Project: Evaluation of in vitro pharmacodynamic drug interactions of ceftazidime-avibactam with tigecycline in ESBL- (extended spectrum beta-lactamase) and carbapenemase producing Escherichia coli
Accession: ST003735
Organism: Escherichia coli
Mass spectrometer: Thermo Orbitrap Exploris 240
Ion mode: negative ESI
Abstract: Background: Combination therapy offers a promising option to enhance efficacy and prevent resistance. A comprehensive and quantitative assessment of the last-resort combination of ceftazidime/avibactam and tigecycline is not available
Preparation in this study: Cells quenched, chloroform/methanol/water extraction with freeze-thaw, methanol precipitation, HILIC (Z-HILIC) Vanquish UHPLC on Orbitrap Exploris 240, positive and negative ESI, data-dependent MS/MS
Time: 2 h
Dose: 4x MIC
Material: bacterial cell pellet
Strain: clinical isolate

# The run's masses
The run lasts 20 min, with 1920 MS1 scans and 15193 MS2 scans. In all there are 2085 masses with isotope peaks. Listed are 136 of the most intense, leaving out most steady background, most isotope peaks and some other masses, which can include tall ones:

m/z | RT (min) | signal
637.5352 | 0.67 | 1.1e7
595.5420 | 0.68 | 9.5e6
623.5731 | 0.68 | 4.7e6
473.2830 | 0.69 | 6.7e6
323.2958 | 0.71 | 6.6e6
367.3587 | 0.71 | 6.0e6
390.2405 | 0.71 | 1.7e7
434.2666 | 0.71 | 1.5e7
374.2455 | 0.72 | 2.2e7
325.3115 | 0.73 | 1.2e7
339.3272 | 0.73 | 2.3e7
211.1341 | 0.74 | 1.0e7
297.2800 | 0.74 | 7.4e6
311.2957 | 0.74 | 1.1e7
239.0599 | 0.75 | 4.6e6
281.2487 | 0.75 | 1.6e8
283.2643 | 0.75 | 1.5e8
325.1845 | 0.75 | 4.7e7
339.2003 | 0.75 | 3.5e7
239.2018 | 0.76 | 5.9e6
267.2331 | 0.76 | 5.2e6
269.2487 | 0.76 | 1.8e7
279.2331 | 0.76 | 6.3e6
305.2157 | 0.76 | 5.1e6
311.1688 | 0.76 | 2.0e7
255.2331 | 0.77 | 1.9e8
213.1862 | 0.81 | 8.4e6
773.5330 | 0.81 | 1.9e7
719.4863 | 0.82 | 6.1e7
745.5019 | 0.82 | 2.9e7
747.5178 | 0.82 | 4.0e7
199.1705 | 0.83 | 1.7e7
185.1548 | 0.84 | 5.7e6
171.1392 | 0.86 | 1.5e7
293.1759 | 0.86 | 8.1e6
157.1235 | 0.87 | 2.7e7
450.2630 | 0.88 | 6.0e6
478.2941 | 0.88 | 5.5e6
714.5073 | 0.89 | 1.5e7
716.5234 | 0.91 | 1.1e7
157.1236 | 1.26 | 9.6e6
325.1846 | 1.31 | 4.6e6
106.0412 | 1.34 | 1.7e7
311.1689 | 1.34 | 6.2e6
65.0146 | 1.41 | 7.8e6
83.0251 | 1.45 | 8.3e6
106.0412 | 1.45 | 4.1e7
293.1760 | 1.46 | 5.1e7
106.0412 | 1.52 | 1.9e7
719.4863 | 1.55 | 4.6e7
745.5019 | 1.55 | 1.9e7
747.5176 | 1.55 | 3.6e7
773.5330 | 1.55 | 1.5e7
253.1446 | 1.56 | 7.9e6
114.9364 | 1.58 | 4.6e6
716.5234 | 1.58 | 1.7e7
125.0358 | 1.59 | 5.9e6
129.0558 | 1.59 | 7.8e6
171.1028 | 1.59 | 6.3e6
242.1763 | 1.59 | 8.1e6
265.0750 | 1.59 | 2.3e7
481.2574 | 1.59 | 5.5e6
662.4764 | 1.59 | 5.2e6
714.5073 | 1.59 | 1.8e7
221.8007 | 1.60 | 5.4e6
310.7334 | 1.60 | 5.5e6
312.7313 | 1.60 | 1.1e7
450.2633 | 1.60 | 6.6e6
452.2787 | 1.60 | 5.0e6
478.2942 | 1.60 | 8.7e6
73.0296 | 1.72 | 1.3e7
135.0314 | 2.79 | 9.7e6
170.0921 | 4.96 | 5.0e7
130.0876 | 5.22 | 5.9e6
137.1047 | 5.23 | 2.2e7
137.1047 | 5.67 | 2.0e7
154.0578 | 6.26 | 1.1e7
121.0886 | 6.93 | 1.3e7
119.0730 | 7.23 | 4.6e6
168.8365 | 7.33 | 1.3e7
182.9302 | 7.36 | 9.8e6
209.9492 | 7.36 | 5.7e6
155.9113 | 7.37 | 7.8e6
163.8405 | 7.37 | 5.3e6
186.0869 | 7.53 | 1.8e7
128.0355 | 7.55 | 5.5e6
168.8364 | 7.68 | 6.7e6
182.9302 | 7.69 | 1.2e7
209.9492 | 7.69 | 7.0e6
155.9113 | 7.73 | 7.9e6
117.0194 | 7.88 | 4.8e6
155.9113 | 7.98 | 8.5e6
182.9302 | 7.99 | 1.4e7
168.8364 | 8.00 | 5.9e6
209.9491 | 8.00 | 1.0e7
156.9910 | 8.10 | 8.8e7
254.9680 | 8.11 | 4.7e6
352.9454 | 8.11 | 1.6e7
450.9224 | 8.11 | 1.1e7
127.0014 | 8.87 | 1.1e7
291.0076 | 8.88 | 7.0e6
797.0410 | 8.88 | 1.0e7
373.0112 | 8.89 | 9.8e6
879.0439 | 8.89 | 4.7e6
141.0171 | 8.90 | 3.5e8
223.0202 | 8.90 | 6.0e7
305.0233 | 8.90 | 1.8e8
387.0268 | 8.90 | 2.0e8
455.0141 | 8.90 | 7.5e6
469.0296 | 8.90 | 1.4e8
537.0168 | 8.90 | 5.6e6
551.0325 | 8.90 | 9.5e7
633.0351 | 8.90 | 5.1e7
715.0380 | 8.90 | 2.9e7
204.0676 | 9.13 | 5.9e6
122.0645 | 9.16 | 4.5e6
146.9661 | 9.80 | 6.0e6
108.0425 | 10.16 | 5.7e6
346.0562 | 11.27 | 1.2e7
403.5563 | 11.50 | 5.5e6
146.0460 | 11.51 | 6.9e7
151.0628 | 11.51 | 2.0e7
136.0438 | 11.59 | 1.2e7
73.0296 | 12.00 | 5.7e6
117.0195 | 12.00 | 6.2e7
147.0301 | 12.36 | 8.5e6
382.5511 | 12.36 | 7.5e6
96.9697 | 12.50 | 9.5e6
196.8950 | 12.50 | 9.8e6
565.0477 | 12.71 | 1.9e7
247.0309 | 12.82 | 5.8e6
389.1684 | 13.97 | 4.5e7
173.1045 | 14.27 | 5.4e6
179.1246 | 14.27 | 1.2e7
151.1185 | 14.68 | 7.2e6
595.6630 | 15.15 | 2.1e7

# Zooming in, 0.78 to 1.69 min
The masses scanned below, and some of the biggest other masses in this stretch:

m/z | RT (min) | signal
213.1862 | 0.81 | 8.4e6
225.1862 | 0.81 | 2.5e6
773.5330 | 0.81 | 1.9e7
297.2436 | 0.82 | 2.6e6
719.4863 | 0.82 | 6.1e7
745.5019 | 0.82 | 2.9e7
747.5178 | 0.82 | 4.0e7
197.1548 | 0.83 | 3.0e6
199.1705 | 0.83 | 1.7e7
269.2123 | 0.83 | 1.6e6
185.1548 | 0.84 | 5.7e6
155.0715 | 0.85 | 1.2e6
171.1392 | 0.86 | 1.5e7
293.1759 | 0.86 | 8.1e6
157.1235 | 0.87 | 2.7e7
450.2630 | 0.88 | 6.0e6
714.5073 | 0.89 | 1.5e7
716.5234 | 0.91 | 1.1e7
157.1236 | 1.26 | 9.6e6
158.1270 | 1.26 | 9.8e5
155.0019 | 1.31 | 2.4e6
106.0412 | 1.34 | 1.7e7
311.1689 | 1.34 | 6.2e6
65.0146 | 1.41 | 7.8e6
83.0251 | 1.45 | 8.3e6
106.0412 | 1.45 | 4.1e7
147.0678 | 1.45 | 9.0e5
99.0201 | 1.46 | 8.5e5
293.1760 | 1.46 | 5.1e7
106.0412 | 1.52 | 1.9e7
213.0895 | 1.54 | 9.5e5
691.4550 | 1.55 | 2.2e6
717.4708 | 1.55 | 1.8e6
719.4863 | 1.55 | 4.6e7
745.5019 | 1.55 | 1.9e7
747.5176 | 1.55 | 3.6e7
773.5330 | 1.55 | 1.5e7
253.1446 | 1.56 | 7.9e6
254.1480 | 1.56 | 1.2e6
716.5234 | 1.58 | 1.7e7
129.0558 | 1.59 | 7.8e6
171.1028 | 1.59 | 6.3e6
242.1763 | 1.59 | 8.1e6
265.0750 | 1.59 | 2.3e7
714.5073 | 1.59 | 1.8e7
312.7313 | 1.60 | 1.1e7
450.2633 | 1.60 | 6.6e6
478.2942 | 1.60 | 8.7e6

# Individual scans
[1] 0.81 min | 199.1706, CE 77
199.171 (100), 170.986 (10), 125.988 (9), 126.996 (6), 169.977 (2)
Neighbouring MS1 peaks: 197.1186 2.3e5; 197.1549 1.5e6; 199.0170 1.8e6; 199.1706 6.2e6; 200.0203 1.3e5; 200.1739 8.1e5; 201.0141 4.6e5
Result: The ion is C12H23O2-.

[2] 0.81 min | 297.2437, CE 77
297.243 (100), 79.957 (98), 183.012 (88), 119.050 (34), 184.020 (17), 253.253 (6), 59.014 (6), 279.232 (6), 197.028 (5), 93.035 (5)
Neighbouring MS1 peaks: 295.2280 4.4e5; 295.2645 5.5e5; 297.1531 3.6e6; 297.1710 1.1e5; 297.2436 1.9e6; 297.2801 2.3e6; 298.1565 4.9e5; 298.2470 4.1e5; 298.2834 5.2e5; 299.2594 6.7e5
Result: C18H33O3-; most likely C18H34O3 as [M-H]-. No structure assigned. The spectrum may be mixed.

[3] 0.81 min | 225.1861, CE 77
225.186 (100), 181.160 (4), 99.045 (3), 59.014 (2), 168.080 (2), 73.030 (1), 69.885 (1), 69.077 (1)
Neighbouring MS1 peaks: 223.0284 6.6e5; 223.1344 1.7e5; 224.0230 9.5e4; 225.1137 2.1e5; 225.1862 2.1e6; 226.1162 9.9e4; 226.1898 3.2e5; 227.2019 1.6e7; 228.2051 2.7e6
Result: The ion is C14H25O2-. Possibly formed in the source.
Assigned peaks:
- 59.014 C2H3O2-
- 73.030 C3H5O2-
- 99.045 C5H7O2-
- 181.160 C12H21O- loss of C2H4O
- 225.186 C14H25O2- precursor

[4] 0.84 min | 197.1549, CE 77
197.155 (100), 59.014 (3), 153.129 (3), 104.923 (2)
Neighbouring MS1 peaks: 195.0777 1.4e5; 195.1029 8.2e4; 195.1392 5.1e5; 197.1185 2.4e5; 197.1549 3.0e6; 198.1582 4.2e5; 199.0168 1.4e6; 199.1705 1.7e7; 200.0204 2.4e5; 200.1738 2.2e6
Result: C12H21O2-; most likely C12H22O2 as [M-H]-. No structure assigned.
Assigned peaks:
- 59.014 C2H3O2-
- 153.129 C10H17O- loss of C2H4O
- 197.155 C12H21O2- precursor

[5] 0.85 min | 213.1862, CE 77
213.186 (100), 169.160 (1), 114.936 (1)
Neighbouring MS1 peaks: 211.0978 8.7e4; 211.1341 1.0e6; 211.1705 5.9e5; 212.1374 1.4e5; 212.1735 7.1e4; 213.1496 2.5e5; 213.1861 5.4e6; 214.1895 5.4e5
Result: C13H25O2-; most likely C13H26O2 as [M-H]-. No structure assigned.
Assigned peaks:
- 169.160 C11H21O- loss of C2H4O
- 213.186 C13H25O2- precursor

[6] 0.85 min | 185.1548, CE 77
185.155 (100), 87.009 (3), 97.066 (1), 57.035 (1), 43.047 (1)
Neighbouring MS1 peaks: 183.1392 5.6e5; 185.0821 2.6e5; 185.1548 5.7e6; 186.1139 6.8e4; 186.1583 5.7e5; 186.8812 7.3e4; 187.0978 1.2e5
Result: The ion is C11H21O2-.

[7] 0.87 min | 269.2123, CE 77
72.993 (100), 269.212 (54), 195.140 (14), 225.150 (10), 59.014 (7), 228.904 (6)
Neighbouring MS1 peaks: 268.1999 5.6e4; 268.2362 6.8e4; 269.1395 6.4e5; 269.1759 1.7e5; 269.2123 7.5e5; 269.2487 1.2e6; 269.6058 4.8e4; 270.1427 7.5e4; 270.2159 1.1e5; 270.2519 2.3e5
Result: The ion is C16H29O3-. Possibly formed in the source.
Assigned peaks:
- 59.014 C2H3O2-
- 72.993 C2HO3-
- 195.140 C12H19O2- loss of C4H10O
- 225.150 C13H21O3- loss of C3H8
- 269.212 C16H29O3- precursor

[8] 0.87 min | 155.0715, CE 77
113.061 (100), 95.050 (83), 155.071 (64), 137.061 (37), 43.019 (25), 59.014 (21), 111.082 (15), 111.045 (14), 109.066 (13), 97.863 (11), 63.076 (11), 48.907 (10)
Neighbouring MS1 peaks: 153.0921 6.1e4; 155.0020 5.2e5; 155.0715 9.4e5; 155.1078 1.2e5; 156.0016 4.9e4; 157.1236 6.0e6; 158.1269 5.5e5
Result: The ion is C8H11O3-.
Assigned peaks:
- 43.019 C2H3O-
- 59.014 C2H3O2- loss of C6H8O
- 95.050 C6H7O- loss of C2H4O2
- 109.066 C7H9O- loss of CH2O2
- 111.045 C6H7O2- loss of C2H4O
- 111.082 C7H11O- loss of CO2
- 113.061 C6H9O2- loss of C2H2O
- 137.061 C8H9O2- loss of H2O
- 155.071 C8H11O3- precursor

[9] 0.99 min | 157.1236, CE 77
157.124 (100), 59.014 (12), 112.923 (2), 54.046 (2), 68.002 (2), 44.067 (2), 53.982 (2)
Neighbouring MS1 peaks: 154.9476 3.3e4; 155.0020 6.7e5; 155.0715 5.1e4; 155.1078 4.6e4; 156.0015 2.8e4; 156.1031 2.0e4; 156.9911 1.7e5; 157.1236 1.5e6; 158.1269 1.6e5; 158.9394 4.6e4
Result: C9H17O2-; most likely C9H18O2 as [M-H]-. No structure assigned.
Structure candidates for C9H18O2 [M-H]-, most likely first:
- Heptyl acetate, CCCCCCCOC(C)=O (0.33)
- something else (0.67)
Assigned peaks:
- 59.014 C2H3O2- loss of C7H14
- 157.124 C9H17O2- precursor

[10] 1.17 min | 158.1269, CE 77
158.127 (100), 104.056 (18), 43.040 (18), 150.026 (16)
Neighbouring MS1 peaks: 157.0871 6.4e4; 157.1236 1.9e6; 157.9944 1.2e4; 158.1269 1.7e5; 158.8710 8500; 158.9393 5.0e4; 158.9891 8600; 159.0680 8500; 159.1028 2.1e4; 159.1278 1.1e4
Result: Ion formula probably C9H17O2-. The selected precursor is its M+1 isotope peak.

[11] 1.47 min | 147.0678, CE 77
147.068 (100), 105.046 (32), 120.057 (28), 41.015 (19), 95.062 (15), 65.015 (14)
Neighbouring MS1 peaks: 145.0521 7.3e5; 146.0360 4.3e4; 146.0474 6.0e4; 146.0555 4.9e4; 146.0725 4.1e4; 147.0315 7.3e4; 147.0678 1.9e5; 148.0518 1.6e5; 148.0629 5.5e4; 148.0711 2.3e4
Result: The ion is C7H7N4-.
Assigned peaks:
- 65.015 C3HN2- loss of C4H6N2
- 105.046 C6H5N2- loss of CH2N2
- 120.057 C6H6N3- loss of HCN
- 147.068 C7H7N4- precursor

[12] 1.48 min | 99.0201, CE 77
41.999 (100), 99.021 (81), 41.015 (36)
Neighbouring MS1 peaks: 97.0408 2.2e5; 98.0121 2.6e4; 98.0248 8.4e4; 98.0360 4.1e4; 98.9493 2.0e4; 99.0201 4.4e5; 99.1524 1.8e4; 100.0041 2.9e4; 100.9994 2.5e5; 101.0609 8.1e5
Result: C3H3N2O2-; most likely C3H4N2O2 as [M-H]-. No structure assigned.
Structure candidates for C3H4N2O2 [M-H]-, most likely first:
- Hydantoin, O=C1CNC(=O)N1 (0.15)
- 2-amino-1,3-oxazol-4-one, NC1=NC(=O)CO1 (0.09)
- N#CNC(=O)CO (in silico) (0.07)
- something else (0.69)
Assigned peaks:
- 41.999 CNO- loss of C2H3NO
- 99.021 C3H3N2O2- precursor

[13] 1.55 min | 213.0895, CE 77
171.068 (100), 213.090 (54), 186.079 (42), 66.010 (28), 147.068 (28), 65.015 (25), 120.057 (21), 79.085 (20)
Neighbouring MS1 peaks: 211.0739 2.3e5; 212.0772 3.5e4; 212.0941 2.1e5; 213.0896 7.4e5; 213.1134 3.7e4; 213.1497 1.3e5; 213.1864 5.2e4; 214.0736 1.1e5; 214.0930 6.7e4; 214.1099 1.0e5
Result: C10H9N6-; most likely C10H10N6 as [M-H]-. No structure assigned.
Assigned peaks:
- 65.015 C3HN2-
- 120.057 C6H6N3- loss of C4H3N3
- 147.068 C7H7N4- loss of C3H2N2
- 171.068 C9H7N4- loss of CH2N2
- 186.079 C9H8N5- loss of HCN
- 213.090 C10H9N6- precursor

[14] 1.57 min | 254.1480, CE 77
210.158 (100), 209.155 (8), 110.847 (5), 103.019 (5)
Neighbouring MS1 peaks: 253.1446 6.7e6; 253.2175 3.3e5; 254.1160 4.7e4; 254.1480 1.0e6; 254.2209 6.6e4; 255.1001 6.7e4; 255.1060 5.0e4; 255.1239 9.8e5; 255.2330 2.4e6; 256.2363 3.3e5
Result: The ion is C14H21O4-. The selected precursor is its M+1 isotope peak.

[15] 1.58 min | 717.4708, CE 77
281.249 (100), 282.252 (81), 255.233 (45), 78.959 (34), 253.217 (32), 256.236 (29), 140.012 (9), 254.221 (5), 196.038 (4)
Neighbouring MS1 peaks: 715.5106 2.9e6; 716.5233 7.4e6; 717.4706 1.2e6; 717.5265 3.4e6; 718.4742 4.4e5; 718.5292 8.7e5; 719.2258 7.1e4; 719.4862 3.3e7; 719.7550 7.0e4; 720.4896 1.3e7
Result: The ion is C38H70O10P-. Class: Glycerophospholipids.
Assigned peaks:
- 78.959 O3P-
- 253.217 C16H29O2-
- 255.233 C16H31O2-
- 281.249 C18H33O2-

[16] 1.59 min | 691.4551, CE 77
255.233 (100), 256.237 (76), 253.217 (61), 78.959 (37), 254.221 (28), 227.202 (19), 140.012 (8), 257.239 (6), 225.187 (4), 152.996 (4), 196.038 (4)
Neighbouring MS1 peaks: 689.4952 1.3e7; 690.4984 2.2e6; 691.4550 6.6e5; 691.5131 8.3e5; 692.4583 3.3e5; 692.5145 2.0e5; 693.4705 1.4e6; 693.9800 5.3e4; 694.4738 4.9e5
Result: The ion is C36H68O10P-. Class: Glycerophospholipids.
Assigned peaks:
- 78.959 O3P-
- 152.996 C3H6O5P-
- 225.187 C14H25O2-
- 227.202 C14H27O2-
- 253.217 C16H29O2-
- 255.233 C16H31O2-

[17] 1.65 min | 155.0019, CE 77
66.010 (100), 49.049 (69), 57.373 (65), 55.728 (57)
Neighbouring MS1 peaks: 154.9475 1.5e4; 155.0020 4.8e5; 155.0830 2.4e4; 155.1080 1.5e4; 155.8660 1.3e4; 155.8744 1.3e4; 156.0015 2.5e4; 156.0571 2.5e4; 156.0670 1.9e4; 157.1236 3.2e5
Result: Ion formula probably C3H7O5S-. This scan alone may not settle the call. Much of the strong signal is not assigned to this ion.

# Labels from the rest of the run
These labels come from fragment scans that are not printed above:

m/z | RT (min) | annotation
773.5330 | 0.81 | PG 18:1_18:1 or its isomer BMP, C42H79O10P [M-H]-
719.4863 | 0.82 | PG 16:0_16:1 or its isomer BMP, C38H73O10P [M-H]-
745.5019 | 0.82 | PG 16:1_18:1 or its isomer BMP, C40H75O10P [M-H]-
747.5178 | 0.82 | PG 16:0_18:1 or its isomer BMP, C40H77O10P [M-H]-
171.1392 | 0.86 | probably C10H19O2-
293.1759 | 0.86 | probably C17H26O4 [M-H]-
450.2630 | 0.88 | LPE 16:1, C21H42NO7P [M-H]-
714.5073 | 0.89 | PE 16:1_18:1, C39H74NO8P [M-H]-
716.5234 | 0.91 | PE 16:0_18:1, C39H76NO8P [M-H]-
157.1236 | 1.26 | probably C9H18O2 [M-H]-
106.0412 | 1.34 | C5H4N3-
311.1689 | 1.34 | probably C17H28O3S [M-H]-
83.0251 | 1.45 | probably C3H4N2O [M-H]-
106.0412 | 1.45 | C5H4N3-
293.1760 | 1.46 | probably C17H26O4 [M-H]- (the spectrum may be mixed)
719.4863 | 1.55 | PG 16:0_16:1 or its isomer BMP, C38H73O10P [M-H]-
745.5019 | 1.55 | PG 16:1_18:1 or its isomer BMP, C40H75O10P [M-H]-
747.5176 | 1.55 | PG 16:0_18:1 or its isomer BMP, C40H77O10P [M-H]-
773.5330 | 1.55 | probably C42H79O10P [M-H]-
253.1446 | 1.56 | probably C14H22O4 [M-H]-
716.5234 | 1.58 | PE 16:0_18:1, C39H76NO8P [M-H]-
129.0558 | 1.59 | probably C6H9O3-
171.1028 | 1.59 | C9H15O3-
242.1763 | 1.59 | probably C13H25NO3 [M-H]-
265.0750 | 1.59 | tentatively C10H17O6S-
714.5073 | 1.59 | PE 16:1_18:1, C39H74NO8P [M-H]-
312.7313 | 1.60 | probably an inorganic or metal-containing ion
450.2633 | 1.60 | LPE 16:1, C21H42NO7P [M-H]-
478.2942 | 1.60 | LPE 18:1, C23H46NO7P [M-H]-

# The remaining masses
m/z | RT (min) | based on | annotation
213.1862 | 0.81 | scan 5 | probably C13H26O2 [M-H]-
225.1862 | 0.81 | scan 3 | C14H25O2-
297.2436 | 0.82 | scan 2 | probably C18H34O3 [M-H]- (the spectrum may be mixed)
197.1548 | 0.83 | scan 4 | probably C12H22O2 [M-H]-
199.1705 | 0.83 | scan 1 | probably C12H23O2-
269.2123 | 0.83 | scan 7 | C16H29O3-
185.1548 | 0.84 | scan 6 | probably C11H21O2-
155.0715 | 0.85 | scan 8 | C8H11O3-
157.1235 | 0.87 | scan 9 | probably C9H18O2 [M-H]-
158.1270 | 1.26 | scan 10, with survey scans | probably an isotope peak of 157.1236
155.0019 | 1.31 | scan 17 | tentatively C3H7O5S- (the spectrum may be mixed)
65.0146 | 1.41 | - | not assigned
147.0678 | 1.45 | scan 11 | C7H7N4-
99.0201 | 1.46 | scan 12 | probably C3H4N2O2 [M-H]-
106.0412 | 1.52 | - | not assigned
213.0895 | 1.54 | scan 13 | probably C10H10N6 [M-H]-
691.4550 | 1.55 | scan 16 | C36H68O10P-
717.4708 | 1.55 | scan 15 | C38H70O10P-
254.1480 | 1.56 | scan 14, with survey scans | probably an isotope peak of 253.1446